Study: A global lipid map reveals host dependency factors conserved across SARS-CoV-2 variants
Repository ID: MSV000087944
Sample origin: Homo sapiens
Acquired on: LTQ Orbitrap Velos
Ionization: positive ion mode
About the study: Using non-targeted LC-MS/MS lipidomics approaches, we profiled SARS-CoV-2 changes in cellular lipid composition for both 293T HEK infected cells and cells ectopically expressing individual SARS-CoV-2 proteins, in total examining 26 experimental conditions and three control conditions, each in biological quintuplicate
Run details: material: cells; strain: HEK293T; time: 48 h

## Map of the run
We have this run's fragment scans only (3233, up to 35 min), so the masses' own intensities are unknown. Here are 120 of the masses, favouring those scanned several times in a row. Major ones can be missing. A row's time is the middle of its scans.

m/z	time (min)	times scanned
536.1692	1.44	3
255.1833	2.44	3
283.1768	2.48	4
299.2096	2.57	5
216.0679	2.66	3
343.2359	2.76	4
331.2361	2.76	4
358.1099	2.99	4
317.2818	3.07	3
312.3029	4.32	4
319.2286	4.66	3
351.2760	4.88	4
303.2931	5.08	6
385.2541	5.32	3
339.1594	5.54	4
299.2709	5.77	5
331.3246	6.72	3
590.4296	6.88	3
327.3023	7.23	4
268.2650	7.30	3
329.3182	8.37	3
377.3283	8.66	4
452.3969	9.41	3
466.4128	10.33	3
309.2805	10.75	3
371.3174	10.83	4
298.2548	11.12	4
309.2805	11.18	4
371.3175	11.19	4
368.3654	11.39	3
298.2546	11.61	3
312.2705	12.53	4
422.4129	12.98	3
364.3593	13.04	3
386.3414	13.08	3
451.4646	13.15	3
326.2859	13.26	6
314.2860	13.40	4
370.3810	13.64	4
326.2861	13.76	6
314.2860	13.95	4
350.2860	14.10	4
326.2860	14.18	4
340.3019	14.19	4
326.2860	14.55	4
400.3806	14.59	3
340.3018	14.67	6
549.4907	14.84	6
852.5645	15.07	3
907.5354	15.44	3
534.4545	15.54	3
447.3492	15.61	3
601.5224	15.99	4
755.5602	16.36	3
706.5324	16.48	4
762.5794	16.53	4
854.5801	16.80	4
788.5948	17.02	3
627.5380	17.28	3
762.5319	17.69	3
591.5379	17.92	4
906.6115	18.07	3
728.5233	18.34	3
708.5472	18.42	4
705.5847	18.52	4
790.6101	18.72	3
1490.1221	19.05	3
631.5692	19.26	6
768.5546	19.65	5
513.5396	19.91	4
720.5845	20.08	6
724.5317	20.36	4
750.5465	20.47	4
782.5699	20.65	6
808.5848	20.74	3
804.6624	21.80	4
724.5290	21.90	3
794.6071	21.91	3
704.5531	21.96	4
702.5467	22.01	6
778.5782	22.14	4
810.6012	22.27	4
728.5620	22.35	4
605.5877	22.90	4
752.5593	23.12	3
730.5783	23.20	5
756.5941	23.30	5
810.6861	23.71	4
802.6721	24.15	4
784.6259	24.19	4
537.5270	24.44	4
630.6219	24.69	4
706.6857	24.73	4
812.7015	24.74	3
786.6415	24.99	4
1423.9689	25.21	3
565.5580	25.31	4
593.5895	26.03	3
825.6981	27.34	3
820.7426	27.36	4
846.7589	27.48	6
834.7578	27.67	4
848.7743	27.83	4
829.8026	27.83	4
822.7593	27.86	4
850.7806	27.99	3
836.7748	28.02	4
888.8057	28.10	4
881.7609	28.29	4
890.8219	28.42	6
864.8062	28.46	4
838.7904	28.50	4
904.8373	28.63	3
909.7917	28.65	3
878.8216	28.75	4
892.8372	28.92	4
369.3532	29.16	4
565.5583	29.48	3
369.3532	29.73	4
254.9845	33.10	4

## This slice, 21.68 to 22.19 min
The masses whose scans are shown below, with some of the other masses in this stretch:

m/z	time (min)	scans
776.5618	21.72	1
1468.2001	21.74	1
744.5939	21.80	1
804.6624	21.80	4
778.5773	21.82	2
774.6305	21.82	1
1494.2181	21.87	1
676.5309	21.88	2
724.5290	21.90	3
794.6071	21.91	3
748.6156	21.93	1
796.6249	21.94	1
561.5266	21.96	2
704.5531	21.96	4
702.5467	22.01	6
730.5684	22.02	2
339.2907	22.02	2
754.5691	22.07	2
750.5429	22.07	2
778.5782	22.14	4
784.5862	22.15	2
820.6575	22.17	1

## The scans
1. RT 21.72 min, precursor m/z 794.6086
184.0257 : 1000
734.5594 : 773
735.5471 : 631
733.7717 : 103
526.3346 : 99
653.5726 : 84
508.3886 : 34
Ion formula probably C46H85NO7P+.

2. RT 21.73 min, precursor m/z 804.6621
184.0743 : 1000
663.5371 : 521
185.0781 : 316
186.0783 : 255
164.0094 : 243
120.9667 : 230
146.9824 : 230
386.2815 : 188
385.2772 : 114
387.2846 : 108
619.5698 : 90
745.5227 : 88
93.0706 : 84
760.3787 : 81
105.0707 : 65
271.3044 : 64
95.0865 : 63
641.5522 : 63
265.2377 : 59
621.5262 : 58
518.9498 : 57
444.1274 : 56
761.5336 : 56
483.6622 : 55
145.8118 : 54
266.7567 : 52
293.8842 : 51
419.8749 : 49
Low-mass fragments fit 105.0707 C8H9+, 95.0865 C7H11+, 93.0706 C7H9+.

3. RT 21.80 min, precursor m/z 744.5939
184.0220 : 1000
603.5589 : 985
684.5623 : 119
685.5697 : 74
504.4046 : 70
The ion is C42H83NO7P+. This scan alone may not settle the call.

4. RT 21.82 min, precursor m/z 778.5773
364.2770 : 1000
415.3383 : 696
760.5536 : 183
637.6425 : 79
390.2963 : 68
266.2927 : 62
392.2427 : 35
Ion formula probably C45H81NO7P+. This scan alone may not settle the call.
Peaks: 415.3383 = C31H43+

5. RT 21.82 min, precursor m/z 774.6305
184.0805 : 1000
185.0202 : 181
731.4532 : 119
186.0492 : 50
Ion formula probably C44H87NO7P+. The selected precursor is its M+2 isotope peak.

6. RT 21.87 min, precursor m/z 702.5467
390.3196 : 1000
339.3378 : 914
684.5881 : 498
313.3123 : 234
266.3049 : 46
Ion formula probably C39H77NO7P+. This scan alone may not settle the call. Some main peaks are unassigned, so the spectrum may be mixed.

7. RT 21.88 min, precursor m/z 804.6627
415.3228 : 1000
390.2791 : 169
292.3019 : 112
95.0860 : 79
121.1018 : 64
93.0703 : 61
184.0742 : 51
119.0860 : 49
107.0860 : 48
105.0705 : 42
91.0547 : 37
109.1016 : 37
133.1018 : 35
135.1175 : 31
Low-mass fragments fit 121.1018 C9H13+, 95.0860 C7H11+, 93.0703 C7H9+.

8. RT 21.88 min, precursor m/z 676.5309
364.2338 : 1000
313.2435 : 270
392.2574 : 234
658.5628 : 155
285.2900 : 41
Probably PE O-32:1, C37H74NO7P, as [M+H]+.
Peaks: 392.2574 = C19H39NO5P+

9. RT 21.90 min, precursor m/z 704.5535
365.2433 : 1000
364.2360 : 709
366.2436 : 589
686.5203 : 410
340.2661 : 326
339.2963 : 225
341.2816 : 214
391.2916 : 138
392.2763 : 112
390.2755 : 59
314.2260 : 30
Ion formula probably C39H77NO7P+. The selected precursor is its M+2 isotope peak.

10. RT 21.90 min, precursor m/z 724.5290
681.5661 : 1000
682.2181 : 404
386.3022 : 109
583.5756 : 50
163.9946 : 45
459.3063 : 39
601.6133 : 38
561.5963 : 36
The ion is C39H76NNaO7P+. This scan alone may not settle the call. Some main peaks are unassigned, so the spectrum may be mixed.

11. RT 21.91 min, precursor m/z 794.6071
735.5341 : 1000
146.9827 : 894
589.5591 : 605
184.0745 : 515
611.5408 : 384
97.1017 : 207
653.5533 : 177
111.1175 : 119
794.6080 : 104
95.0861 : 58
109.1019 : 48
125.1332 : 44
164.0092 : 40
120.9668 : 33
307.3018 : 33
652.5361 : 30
Tentatively the lipid PC O-36:2 (C44H86NO7P, [M+Na]+).
Peaks: 95.0861 = C7H11+; 97.1017 = C7H13+; 109.1019 = C8H13+; 111.1175 = C8H15+; 125.1332 = C9H17+; 146.9827 = C2H5NaO4P+; 589.5591 = C39H73O3+; 611.5408 = C39H72NaO3+; 735.5341 = C41H77NaO7P+; 794.6080 = C44H86NNaO7P+ (precursor)

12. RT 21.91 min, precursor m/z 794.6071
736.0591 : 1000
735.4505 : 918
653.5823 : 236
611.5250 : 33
The ion is C44H86NNaO7P+. This scan alone may not settle the call. Some main peaks are unassigned, so the spectrum may be mixed.

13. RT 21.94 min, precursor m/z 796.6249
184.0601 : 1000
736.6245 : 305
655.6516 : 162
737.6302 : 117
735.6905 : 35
Ion formula probably C46H87NO7P+. This scan alone may not settle the call.

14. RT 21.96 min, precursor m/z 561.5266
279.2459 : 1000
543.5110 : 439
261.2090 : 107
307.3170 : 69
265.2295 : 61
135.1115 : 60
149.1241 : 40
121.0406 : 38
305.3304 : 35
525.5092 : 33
Ion formula probably C37H69O3+. This scan alone may not settle the call. Some main peaks are unassigned, so the spectrum may be mixed.

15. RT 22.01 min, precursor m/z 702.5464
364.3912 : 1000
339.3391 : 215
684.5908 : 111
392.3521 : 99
Ion formula probably C39H77NO7P+. This scan alone may not settle the call.

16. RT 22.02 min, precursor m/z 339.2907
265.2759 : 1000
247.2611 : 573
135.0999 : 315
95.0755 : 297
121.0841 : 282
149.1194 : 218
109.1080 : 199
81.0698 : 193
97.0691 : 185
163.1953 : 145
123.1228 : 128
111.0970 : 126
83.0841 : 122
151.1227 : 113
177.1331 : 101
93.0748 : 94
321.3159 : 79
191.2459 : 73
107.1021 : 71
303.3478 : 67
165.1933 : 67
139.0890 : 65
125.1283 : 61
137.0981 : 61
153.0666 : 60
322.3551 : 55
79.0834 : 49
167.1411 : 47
The ion is C21H39O3+. This scan alone may not settle the call. Some main peaks are unassigned, so the spectrum may be mixed.

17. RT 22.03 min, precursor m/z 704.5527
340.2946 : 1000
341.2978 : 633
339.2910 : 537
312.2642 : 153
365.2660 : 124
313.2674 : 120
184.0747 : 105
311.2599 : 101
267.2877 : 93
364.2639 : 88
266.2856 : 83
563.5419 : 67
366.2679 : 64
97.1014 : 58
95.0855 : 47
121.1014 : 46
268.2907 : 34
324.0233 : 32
Ion formula probably C39H77NO7P+. The selected precursor is its M+2 isotope peak.

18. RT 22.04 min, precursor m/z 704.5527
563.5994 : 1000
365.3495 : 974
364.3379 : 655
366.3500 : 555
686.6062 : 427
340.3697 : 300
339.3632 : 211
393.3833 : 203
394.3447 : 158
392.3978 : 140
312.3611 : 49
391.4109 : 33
Ion formula probably C39H77NO7P+. The selected precursor is its M+2 isotope peak.

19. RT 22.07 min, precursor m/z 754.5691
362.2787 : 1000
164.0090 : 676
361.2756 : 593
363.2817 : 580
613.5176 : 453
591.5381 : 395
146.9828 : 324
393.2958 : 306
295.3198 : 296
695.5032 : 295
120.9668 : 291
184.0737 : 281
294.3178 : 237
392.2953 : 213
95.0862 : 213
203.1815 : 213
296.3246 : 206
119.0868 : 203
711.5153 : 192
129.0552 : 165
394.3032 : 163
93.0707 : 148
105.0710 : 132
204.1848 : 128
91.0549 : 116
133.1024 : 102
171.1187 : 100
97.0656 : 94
Low-mass fragments fit 133.1024 C10H13+, 129.0552 C6H9O3+, 119.0868 C9H11+, 105.0710 C8H9+, 97.0656 C6H9O+, 95.0862 C7H11+, 93.0707 C7H9+, 91.0549 C7H7+.

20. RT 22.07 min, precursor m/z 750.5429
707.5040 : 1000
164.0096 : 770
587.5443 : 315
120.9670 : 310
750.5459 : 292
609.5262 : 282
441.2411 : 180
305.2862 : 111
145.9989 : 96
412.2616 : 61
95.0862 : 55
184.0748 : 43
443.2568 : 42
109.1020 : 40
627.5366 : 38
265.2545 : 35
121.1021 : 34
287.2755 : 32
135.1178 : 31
Tentatively the lipid PE O-36:3 (C41H78NO7P, [M+Na]+). Another ion of the same compound would help confirm this.
Peaks: 95.0862 = C7H11+; 145.9989 = C2H6NNaO3P+; 164.0096 = C2H8NNaO4P+; 305.2862 = C21H37O+; 412.2616 = C20H40NNaO4P+; 587.5443 = C39H71O3+; 707.5040 = C39H73NaO7P+; 750.5459 = C41H78NNaO7P+ (precursor)

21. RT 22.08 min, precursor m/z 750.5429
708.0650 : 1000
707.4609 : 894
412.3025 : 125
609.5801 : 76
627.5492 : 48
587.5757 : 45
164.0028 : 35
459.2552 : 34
Ion formula probably C41H78NNaO7P+. Another ion of the same compound would help confirm this. Some main peaks are unassigned, so the spectrum may be mixed.

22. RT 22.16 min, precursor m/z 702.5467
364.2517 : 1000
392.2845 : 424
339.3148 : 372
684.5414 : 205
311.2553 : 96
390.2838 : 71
Ion formula probably C39H77NO7P+.
Peaks: 364.2517 = C21H34NO4+

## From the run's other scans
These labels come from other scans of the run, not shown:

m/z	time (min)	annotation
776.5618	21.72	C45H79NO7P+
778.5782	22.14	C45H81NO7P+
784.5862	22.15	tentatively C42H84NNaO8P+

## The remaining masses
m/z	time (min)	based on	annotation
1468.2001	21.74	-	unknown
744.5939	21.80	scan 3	probably C42H83NO7P+
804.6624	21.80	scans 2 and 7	unknown
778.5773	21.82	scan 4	tentatively C45H81NO7P+
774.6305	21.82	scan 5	perhaps an isotope peak of C44H87NO7P+
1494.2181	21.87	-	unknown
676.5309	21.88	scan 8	likely PE O-32:1, C37H74NO7P [M+H]+
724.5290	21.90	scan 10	probably C39H76NNaO7P+ (the spectrum may be mixed)
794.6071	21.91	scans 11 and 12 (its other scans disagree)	tentatively PC O-36:2, C44H86NO7P [M+Na]+
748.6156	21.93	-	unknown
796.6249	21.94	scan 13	tentatively C46H87NO7P+
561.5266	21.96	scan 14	tentatively C37H69O3+ (the spectrum may be mixed)
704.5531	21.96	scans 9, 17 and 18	perhaps an isotope peak of C39H77NO7P+
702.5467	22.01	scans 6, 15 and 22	tentatively C39H77NO7P+ (the spectrum may be mixed)
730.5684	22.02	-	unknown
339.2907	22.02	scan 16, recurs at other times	probably C21H39O3+ (the spectrum may be mixed) (perhaps background, or a peak's tail)
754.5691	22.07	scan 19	unknown
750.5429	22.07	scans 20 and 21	tentatively PE O-36:3, C41H78NO7P [M+Na]+
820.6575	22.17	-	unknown